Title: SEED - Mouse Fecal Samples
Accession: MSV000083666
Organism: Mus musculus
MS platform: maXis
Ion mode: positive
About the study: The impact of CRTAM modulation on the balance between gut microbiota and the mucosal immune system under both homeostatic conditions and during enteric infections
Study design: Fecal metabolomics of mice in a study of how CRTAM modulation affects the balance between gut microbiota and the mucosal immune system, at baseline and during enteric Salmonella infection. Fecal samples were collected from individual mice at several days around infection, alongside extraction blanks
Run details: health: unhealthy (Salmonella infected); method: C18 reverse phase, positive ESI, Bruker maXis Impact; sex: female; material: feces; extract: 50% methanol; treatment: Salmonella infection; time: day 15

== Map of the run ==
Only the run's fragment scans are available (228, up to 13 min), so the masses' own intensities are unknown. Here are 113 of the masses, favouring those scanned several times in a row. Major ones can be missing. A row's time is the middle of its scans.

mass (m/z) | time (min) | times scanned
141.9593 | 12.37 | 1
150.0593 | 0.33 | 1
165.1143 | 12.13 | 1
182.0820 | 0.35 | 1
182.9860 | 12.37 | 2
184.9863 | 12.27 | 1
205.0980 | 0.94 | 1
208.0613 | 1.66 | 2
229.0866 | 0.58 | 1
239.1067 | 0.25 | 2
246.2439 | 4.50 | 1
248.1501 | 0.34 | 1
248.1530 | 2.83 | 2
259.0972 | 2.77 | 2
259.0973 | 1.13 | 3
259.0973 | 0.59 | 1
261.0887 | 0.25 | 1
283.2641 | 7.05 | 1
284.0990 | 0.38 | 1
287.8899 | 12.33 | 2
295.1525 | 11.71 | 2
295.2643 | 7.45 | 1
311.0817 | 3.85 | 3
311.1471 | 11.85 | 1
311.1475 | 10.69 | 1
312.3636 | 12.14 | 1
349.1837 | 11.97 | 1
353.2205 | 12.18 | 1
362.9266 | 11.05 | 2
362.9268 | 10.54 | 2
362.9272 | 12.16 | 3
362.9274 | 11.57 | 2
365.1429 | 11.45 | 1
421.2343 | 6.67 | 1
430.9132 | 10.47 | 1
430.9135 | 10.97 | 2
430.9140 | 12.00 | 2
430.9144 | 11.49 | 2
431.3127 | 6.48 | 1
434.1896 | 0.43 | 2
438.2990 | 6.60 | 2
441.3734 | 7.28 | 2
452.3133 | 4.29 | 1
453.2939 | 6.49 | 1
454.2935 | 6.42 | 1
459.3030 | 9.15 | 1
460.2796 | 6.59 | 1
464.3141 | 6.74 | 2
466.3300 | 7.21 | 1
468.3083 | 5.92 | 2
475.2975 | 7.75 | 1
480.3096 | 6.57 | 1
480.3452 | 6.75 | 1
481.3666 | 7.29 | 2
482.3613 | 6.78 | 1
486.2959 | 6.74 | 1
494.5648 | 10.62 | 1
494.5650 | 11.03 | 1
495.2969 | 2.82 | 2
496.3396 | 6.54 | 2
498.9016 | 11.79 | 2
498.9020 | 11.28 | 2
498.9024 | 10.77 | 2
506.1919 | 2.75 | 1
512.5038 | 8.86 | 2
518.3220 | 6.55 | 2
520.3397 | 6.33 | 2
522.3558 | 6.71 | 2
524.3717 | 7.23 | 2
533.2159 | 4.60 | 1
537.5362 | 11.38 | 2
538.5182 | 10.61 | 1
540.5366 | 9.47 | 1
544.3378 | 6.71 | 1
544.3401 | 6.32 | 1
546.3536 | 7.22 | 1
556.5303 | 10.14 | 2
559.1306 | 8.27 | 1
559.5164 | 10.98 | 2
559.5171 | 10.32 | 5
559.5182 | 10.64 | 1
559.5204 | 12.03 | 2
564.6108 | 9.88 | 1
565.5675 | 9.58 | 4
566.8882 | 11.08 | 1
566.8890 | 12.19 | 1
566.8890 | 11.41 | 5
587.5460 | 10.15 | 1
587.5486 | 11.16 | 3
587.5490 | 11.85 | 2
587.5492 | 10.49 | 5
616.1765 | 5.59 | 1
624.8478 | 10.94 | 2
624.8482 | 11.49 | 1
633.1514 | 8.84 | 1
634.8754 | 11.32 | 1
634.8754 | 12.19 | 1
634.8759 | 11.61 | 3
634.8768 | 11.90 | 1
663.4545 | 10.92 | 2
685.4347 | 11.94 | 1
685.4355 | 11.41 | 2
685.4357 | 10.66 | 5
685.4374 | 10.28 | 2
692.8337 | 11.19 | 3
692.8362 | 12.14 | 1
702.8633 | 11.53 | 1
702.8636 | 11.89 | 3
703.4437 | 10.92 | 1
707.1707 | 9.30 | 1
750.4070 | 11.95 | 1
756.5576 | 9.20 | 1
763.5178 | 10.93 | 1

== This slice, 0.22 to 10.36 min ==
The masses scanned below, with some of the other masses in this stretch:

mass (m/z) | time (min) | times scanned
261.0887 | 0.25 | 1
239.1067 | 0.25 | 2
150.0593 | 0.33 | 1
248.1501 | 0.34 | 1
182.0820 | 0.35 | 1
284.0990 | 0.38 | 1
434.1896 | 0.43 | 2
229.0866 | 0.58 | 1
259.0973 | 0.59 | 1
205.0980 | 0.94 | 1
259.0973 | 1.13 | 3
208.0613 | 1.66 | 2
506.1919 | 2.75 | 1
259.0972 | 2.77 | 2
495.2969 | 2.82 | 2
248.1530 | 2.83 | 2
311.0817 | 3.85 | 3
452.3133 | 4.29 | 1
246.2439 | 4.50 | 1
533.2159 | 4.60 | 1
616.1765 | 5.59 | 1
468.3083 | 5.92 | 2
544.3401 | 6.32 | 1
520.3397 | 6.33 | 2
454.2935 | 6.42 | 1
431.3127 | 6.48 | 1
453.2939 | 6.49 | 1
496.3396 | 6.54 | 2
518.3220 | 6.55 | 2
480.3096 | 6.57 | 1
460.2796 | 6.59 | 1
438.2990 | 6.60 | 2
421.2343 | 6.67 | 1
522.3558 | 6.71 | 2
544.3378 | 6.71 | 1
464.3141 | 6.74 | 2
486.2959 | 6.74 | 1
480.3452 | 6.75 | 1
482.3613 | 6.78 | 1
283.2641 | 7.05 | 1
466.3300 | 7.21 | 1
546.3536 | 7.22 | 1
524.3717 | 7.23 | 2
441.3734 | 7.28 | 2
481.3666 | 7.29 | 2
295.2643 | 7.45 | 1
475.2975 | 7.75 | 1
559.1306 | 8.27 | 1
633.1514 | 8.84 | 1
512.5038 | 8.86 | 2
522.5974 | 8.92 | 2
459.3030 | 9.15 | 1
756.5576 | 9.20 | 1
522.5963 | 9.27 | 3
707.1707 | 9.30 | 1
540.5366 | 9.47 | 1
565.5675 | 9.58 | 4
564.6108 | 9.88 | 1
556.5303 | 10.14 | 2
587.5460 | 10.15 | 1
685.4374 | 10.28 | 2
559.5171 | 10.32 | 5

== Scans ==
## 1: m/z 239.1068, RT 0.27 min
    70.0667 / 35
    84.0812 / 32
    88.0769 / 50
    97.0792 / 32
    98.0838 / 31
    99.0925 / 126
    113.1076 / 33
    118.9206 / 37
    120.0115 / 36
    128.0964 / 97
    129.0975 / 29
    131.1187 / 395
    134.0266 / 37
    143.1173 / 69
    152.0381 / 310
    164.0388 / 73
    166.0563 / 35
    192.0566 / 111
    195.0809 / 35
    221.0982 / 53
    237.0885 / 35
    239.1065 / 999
Formula C8H18N2O4S, ion [M+H]+. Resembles 4-(2-Hydroxyethyl)-1-piperazineethanesulfonic acid (O=S(=O)([O-])CCN1CC[NH+](CCO)CC1) but not peak for peak; possibly an isomer. Class: Organoheterocyclic compounds > Diazinanes.
Assigned peaks:
  84.0812 C5H10N+
  88.0769 C4H10NO+
  99.0925 C5H11N2+
  131.1187 C6H15N2O+
  152.0381 C4H10NO3S+
  164.0388 C5H10NO3S+
  195.0809 C6H15N2O3S+
  239.1065 precursor

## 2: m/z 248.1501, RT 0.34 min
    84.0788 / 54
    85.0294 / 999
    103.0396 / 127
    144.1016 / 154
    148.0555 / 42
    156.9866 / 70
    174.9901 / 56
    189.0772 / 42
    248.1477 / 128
acylcarnitine; CAR 4:0;O; C11H21NO5; [M+H]+. The places of the oxygens and of any double bond are not determined.
Assigned peaks:
  85.0294 C4H5O2+
  103.0396 C4H7O3+
  189.0772 C8H13O5+
  248.1477 precursor

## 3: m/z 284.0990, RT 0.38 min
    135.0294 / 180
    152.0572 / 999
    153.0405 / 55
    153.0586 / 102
Likely formula C10H13N5O5 ([M+H]+, ion C10H14N5O5+). Class: Purine nucleosides.
Possible structures for C10H13N5O5 [M+H]+ (probability):
  Guanosine, Nc1nc2c(ncn2C2OC(CO)C(O)C2O)c(=O)[nH]1, p=0.42
  something else, p=0.58
Assigned peaks:
  135.0294 C4H7O5+
  152.0572 C5H6N5O+

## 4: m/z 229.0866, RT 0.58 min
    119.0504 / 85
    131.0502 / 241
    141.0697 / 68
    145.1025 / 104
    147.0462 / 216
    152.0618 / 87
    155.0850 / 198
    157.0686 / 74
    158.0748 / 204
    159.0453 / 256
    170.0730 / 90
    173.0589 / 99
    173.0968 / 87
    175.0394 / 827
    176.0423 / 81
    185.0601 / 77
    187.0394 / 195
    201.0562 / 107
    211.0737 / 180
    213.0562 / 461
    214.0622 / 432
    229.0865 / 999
Likely formula C14H12O3 ([M+H]+, ion C14H13O3+).
Possible structures for C14H12O3 [M+H]+ (probability):
  Seselin, CC1(C)C=Cc2c(ccc3ccc(=O)oc23)O1, p=0.09
  Xanthyletin, CC1(C)C=Cc2cc3ccc(=O)oc3cc2O1, p=0.09
  something else, p=0.82
Assigned peaks:
  119.0504 C8H7O+
  131.0502 C9H7O+
  141.0697 C11H9+
  145.1025 C11H13+
  152.0618 C12H8+•
  159.0453 C10H7O2+
  170.0730 C12H10O+•
  173.0968 C12H13O+
  175.0394 C10H7O3+
  185.0601 C12H9O2+
  187.0394 C11H7O3+
  201.0562 C12H9O3+
  213.0562 C13H9O3+
  229.0865 precursor

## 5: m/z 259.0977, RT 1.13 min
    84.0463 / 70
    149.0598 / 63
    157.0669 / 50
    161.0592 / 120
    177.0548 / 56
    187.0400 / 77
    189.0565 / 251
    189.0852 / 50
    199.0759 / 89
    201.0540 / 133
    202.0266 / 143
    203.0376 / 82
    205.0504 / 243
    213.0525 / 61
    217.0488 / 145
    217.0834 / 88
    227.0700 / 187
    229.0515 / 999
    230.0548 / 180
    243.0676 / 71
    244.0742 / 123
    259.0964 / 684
Likely formula C15H14O4 ([M+H]+, ion C15H15O4+). Class: Coumarins and derivatives.
Possible structures for C15H14O4 [M+H]+ (probability):
  Xanthoxyletin, COc1c2c(cc3oc(=O)ccc13)OC(C)(C)C=C2, p=0.24
  5-Methoxyseselin, COc1cc2c(c3oc(=O)ccc13)C=CC(C)(C)O2, p=0.07
  something else, p=0.69
Assigned peaks:
  149.0598 C9H9O2+
  177.0548 C10H9O3+
  187.0400 C11H7O3+
  189.0565 C11H9O3+
  199.0759 C13H11O2+
  202.0266 C11H6O4+•
  205.0504 C11H9O4+
  227.0700 C14H11O3+
  229.0515 C13H9O4+
  243.0676 C14H11O4+
  244.0742 C14H12O4+•
  259.0964 precursor

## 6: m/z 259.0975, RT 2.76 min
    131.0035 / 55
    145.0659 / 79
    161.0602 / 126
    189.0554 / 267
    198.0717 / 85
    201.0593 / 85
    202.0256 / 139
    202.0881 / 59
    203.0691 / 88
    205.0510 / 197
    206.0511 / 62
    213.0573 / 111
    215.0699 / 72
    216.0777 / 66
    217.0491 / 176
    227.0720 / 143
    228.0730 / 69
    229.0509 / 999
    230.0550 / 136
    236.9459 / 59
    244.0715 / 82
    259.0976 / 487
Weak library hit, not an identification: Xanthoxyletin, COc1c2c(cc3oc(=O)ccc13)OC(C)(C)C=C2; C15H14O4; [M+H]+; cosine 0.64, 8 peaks. Candidate ion formulas, none certain: C15H15O4+ 0.51. Top candidate: [M+H]+ of C15H14O4. Under C15H15O4+: fragment formulas: 229.0509 C13H9O4+, 227.0720 C14H11O3+, 205.0510 C11H9O4+, 189.0554 C11H9O3+, 161.0602 C10H9O2+, 145.0659 C10H9O+. Losses from the precursor: CH4O to 227.0720, C2H6O to 213.0573.

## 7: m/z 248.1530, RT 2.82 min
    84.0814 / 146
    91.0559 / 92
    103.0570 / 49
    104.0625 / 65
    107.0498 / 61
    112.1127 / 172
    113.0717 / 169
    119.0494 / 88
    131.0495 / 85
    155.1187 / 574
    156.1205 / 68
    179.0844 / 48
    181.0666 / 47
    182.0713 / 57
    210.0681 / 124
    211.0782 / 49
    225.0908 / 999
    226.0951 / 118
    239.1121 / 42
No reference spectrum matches. No formula scored well. By mass alone: 113.0717 C5H9N2O+, 112.1127 C7H14N+, 84.0814 C5H10N+.

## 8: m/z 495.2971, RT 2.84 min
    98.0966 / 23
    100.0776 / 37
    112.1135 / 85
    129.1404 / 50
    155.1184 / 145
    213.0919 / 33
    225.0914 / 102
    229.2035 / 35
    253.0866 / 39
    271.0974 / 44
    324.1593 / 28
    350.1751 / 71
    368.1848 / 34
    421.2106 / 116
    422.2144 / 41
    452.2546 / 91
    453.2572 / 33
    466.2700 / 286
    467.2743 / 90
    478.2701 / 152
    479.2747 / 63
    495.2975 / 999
Likely formula C28H38N4O4 ([M+H]+, ion C28H39N4O4+). Class: Macrolactams.
Possible structures for C28H38N4O4 [M+H]+ (probability):
  O=C1CC2NCCCNCCCCN(CCCN1)C(=O)CCc1ccc(O)c(c1)Oc1ccc2cc1 (in silico), p=0.17
  something else, p=0.83
Assigned peaks:
  98.0966 C6H12N+
  112.1135 C7H14N+
  155.1184 C8H15N2O+
  213.0919 C14H13O2+
  225.0914 C15H13O2+
  229.2035 C11H25N4O+
  253.0866 C16H13O3+
  271.0974 C16H15O4+
  368.1848 C20H24N4O3+•
  452.2546 C26H34N3O4+
  466.2700 C27H36N3O4+
  478.2701 C28H36N3O4+
  495.2975 precursor

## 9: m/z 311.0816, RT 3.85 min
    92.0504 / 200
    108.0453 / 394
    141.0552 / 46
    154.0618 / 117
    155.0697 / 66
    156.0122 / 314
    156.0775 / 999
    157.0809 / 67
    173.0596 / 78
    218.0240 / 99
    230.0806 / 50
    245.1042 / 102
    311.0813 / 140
[M+H]+ of C12H14N4O4S, probably Sulfadimethoxine, COc1cc(NS(=O)(=O)c2ccc(N)cc2)nc(OC)n1. Class: Benzene and substituted derivatives.
Possible structures for C12H14N4O4S [M+H]+ (probability):
  Sulfadimethoxine, COc1cc(NS(=O)(=O)c2ccc(N)cc2)nc(OC)n1, p=0.79
  sulphamoprine, COc1cc(OC)nc(NS(=O)(=O)c2ccc(N)cc2)n1, p=0.09
  Sulfadoxine, COc1ncnc(NS(=O)(=O)c2ccc(N)cc2)c1OC, p=0.05
  something else, p=0.07
Assigned peaks:
  92.0504 C6H6N+
  108.0453 C6H6NO+
  141.0552 C7H9O3+
  154.0618 C6H8N3O2+
  156.0122 C6H6NO2S+
  156.0775 C6H10N3O2+
  218.0240 C6H8N3O4S+
  245.1042 C12H13N4O2+
  311.0813 precursor

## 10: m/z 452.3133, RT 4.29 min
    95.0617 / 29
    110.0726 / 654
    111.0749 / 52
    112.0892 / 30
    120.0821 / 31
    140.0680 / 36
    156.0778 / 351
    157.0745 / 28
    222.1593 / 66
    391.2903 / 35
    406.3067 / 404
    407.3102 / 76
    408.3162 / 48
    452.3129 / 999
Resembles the [M+H]+ spectrum of *NC(Cc1ncc[nH]1)C(=O)O with * = one 18:2 acyl chain (m/z 418.3064); the precursor differs by +H2O2. Ion C24H42N3O5+, neutral C24H41N3O5. Suggests two hydroxyls across a double bond. Treat the relationship as a lead only.
Assigned peaks:
  95.0617 C5H7N2+
  110.0726 C5H8N3+
  156.0778 C6H10N3O2+
  406.3067 C23H40N3O3+
  452.3129 precursor

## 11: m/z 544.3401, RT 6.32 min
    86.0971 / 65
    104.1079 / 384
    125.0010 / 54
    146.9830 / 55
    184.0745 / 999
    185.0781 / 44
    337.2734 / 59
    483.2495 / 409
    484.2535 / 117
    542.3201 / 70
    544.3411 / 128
Likely the lipid LPC 20:4 (C28H50NO7P, [M+H]+).
Assigned peaks:
  86.0971 C5H12N+
  104.1079 C5H14NO+
  125.0010 C2H6O4P+
  184.0745 C5H15NO4P+
  337.2734 C21H37O3+
  544.3411 precursor

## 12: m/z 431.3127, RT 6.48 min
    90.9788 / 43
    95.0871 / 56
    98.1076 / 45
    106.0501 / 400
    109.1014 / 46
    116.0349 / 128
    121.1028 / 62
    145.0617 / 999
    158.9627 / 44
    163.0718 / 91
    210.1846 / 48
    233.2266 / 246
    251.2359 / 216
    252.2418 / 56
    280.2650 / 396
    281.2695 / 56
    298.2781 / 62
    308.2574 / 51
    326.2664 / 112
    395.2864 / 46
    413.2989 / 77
Tentatively N-3-hydroxy-13-methyl-hexadecanoyl glycyl-serine, CC(C)CCCCCCCCCCCC(O)CC(=O)NCC(=O)NC(CO)C(=O)O or a related isomer (C22H42N2O6, [M+H]+). Class: Carboxylic acids and derivatives.
Assigned peaks:
  106.0501 C3H8NO3+
  109.1014 C8H13+
  116.0349 C4H6NO3+
  121.1028 C9H13+
  145.0617 C5H9N2O3+
  163.0718 C5H11N2O4+
  233.2266 C17H29+
  280.2650 C18H34NO+

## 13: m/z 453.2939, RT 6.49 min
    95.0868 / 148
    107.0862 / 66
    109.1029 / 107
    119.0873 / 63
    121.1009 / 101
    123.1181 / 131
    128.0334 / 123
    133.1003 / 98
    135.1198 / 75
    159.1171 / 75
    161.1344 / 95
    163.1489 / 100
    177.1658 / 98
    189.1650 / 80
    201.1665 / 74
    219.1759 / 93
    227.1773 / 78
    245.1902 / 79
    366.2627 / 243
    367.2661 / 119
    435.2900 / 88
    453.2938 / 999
Elutes with scan 12, and together they fit one molecule, C22H42N2O6, as [M+H]+ there and [M+Na]+ here. That would make the ion C22H42N2NaO6+.
Possible structures for C22H42N2O6 [M+Na]+ (probability):
  N-3-hydroxy-13-methyl-hexadecanoyl glycyl-serine, CC(C)CCCCCCCCCCCC(O)CC(=O)NCC(=O)NC(CO)C(=O)O, p=0.23
  CCCCCCCCCCCCCCC(O)CC(=O)NCC(=O)NC(CO)C(=O)O (in silico), p=0.05
  CCCC(C)CCCCCCCCCC(O)CC(=O)NCC(=O)NC(CO)C(=O)O, p=0.03
  something else, p=0.69
Assigned peaks:
  95.0868 C7H11+
  107.0862 C8H11+
  121.1009 C9H13+
  123.1181 C9H15+
  128.0334 C3H7NNaO3+
  159.1171 C12H15+
  161.1344 C12H17+
  163.1489 C12H19+
  177.1658 C13H21+
  189.1650 C14H21+
  219.1759 C15H23O+
  366.2627 C19H37NNaO4+
  453.2938 precursor

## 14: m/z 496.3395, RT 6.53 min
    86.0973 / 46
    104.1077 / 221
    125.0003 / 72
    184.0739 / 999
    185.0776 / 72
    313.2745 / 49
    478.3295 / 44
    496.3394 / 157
Lipid: LPC 16:0 (C24H50NO7P, [M+H]+).
Assigned peaks:
  86.0973 C5H12N+
  104.1077 C5H14NO+
  125.0003 C2H6O4P+
  184.0739 C5H15NO4P+
  313.2745 C19H37O3+
  478.3295 C24H49NO6P+
  496.3394 precursor

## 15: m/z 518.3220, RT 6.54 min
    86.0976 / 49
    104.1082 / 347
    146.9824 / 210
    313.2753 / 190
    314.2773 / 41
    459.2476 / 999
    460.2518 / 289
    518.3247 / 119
Appears at about the same time as scan 14, and the two masses fit one molecule, C24H50NO7P, as [M+H]+ there and [M+Na]+ here. So this ion is probably C24H50NNaO7P+.

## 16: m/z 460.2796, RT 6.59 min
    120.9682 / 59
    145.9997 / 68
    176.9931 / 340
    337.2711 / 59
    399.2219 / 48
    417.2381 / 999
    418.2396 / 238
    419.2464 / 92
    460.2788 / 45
Tentatively the lipid LPE O-16:1 (C21H44NO6P, [M+Na]+).
Assigned peaks:
  120.9682 C2H2O4P+
  176.9931 C3H7NaO5P+
  337.2711 C19H38NaO3+
  417.2381 C19H39NaO6P+
  460.2788 precursor

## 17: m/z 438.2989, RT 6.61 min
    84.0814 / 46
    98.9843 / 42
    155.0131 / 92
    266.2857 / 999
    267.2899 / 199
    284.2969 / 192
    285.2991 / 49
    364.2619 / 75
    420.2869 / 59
Comes out with scan 16, and the two masses fit one molecule, C21H44NO6P, as [M+Na]+ there and [M+H]+ here. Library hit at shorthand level: LPE O-16:1 | C21H44NO6P | [M+H]+. The chain is known only by its carbons and double bonds. Belongs to ether lysophosphatidylethanolamine.
Assigned peaks:
  84.0814 C5H10N+
  98.9843 H4O4P+
  266.2857 C18H36N+
  284.2969 C18H38NO+
  364.2619 C18H39NO4P+

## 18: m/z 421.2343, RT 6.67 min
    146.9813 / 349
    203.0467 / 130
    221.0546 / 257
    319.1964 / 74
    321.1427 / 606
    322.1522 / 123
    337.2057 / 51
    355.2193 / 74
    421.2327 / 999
Composition C18H39NaO7P+; not identified further. A better scan would help confirm this.

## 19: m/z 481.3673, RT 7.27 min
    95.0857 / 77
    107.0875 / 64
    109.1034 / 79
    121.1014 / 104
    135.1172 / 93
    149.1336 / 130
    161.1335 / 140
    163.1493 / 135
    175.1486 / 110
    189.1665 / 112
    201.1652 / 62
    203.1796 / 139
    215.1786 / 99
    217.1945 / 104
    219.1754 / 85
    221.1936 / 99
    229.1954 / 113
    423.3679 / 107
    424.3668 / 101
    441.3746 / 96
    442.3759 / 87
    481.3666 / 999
Likely formula C30H50O3 ([M+Na]+, ion C30H50NaO3+). A better scan would help confirm this.
Assigned peaks:
  95.0857 C7H11+
  121.1014 C9H13+
  135.1172 C10H15+
  149.1336 C11H17+
  161.1335 C12H17+
  163.1493 C12H19+
  175.1486 C13H19+
  201.1652 C15H21+
  203.1796 C15H23+
  219.1754 C15H23O+
  481.3666 precursor

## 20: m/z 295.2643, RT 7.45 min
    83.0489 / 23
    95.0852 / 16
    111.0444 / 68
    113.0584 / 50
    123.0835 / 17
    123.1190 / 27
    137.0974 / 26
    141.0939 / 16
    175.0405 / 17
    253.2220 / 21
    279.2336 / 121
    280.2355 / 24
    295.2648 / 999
Tentative composition C19H35O2+. A better scan would help confirm this.
Assigned peaks:
  83.0489 C5H7O+
  95.0852 C7H11+
  111.0444 C6H7O2+
  137.0974 C9H13O+
  279.2336 C18H31O2+
  295.2648 precursor

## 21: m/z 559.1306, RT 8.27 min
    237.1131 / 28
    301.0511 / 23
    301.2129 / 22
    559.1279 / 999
Likely siloxane background ion. A better scan would help confirm this.

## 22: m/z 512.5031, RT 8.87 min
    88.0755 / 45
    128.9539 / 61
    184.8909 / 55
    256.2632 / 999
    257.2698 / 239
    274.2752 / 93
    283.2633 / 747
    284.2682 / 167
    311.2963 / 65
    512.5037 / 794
Composition C32H66NO3+; not identified further. A better scan would help confirm this.

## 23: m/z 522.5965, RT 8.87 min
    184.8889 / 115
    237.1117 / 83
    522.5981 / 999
Tentative composition C36H76N+. A better scan would help confirm this.

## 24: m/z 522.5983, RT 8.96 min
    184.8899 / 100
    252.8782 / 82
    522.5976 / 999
Tentative composition C36H76N+. A better scan would help confirm this.

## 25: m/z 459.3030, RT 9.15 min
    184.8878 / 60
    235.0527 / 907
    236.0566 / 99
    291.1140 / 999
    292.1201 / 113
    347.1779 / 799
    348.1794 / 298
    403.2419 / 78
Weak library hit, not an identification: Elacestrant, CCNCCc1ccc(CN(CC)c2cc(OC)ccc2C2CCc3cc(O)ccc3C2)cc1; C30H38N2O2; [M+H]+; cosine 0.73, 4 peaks. No formula scored well.

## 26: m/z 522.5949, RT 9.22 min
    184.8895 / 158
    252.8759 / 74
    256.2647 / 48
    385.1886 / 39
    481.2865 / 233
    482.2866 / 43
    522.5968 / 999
Tentative composition C36H76N+. A better scan would help confirm this.

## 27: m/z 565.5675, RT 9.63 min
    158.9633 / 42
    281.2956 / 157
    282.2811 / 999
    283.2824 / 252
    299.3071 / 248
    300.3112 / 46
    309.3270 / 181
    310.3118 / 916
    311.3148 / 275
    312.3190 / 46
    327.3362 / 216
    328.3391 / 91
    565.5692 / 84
Tentative composition C36H73N2O2+. This spectrum alone may not be enough to confirm it.
Possible structures for C36H72N2O2 [M+H]+ (probability):
  N-[2-(hexadecanoylamino)ethyl]octadecanamide, CCCCCCCCCCCCCCCCCC(=O)NCCNC(=O)CCCCCCCCCCCCCCC, p=0.11
  CCCCCCCCCCCCCCCC(=O)NCCN(CC)C(=O)CCCCCCCCCCCCCCC (in silico), p=0.05
  something else, p=0.84
Assigned peaks:
  281.2956 C18H37N2+
  282.2811 C18H36NO+
  299.3071 C18H39N2O+
  309.3270 C20H41N2+
  310.3118 C20H40NO+
  565.5692 precursor

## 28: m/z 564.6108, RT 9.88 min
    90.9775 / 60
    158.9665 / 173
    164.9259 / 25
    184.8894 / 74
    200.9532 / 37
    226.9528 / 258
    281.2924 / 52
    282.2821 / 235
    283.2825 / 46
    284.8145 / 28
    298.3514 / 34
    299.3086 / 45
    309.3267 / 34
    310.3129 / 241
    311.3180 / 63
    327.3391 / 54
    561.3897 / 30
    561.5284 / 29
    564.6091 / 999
Tentative composition C38H78NO+.

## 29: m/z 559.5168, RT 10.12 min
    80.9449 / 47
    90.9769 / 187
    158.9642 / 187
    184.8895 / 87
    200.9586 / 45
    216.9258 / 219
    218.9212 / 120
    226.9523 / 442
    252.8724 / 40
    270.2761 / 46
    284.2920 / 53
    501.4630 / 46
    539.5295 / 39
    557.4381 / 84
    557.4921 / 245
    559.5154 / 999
Likely inorganic or metal-containing ion.

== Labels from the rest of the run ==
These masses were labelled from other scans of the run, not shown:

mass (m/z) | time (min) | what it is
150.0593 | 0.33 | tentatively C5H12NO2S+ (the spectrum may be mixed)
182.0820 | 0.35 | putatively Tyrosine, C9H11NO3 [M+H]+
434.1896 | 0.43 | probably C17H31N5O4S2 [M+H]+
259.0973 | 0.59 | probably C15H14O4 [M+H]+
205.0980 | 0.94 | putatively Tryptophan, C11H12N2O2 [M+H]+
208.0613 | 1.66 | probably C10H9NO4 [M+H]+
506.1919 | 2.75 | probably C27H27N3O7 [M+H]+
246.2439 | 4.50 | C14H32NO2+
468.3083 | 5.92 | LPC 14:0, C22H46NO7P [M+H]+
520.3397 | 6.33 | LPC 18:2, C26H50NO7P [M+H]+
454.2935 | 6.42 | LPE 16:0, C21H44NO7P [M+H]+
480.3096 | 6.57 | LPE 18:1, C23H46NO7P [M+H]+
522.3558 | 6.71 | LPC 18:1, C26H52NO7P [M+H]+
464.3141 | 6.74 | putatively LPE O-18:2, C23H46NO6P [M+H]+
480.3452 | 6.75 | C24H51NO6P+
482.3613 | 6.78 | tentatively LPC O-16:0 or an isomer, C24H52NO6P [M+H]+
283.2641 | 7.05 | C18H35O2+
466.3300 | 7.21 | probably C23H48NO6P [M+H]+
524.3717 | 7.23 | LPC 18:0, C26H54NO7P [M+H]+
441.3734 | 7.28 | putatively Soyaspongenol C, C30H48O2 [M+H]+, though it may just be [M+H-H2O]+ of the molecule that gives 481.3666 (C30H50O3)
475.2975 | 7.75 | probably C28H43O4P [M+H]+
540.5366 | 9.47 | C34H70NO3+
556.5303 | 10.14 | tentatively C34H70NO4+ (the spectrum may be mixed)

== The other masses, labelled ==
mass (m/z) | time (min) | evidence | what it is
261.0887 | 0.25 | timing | probably [M+Na]+ of the molecule that gives 239.1067 (C8H18N2O4S), usually a lab contaminant
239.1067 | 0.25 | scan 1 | tentatively 4-(2-Hydroxyethyl)-1-piperazineethanesulfonic acid or an isomer, C8H18N2O4S [M+H]+, usually a lab contaminant
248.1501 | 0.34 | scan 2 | CAR 4:0;O, C11H21NO5 [M+H]+
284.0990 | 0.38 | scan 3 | probably C10H13N5O5 [M+H]+
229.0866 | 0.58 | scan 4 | probably C14H12O3 [M+H]+
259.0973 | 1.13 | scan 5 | probably C15H14O4 [M+H]+
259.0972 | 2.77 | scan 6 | unknown
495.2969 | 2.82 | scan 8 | probably C28H38N4O4 [M+H]+
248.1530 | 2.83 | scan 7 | unknown
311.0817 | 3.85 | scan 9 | likely Sulfadimethoxine, C12H14N4O4S [M+H]+, often an added standard
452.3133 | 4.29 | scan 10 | probably C24H41N3O5 [M+H]+
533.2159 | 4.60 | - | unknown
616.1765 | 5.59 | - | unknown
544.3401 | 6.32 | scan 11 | likely LPC 20:4, C28H50NO7P [M+H]+
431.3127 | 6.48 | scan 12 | tentatively N-3-hydroxy-13-methyl-hexadecanoyl glycyl-serine or an isomer, C22H42N2O6 [M+H]+
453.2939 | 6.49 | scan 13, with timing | probably [M+Na]+ of the molecule that gives 431.3127 (C22H42N2O6)
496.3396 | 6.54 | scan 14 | LPC 16:0, C24H50NO7P [M+H]+
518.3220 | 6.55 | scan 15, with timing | probably [M+Na]+ of the molecule that gives 496.3396 (LPC 16:0)
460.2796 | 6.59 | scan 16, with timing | probably [M+Na]+ of the molecule that gives 438.2990 (putatively LPE O-16:1)
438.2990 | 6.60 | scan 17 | putatively LPE O-16:1, C21H44NO6P [M+H]+
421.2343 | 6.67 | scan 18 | probably C18H39NaO7P+
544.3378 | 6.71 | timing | probably [M+Na]+ of the molecule that gives 522.3558 (LPC 18:1)
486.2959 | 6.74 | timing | probably [M+Na]+ of the molecule that gives 464.3141 (putatively LPE O-18:2)
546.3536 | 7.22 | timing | probably [M+Na]+ of the molecule that gives 524.3717 (LPC 18:0)
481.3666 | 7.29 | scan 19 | probably C30H50O3 [M+Na]+
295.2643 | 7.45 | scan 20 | tentatively C19H35O2+
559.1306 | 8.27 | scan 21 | probably a siloxane background ion
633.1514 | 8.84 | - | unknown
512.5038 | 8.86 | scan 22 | probably C32H66NO3+
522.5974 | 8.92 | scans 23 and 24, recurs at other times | tentatively C36H76N+ (perhaps background, or a peak's tail)
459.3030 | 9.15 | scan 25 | unknown
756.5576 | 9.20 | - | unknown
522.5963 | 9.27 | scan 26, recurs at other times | tentatively C36H76N+ (perhaps background, or a peak's tail)
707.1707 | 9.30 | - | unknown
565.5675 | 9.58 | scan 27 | tentatively C36H73N2O2+
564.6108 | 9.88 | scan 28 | tentatively C38H78NO+
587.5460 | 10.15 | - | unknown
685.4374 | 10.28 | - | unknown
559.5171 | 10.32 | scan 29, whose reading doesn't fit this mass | unknown

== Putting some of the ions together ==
- At 0.25 min, 2 masses probably come from one molecule, tentatively 4-(2-Hydroxyethyl)-1-piperazineethanesulfonic acid or an isomer (C8H18N2O4S), usually a lab contaminant: 239.1067 [M+H]+ and 261.0887 [M+Na]+.
- At 6.48 min, 2 masses probably come from one molecule, tentatively N-3-hydroxy-13-methyl-hexadecanoyl glycyl-serine or an isomer (C22H42N2O6): 431.3127 [M+H]+ and 453.2939 [M+Na]+.
- At 6.54 min, 2 masses probably come from one molecule, LPC 16:0 (C24H50NO7P): 496.3396 [M+H]+ and 518.3220 [M+Na]+.
- At 6.60 min, 2 masses probably come from one molecule, putatively LPE O-16:1 (C21H44NO6P): 438.2990 [M+H]+ and 460.2796 [M+Na]+.
- At 6.71 min, 2 masses probably come from one molecule, LPC 18:1 (C26H52NO7P): 522.3558 [M+H]+ and 544.3378 [M+Na]+.
- At 6.74 min, 2 masses probably come from one molecule, putatively LPE O-18:2 (C23H46NO6P): 464.3141 [M+H]+ and 486.2959 [M+Na]+.
- At 7.23 min, 2 masses probably come from one molecule, LPC 18:0 (C26H54NO7P): 524.3717 [M+H]+ and 546.3536 [M+Na]+.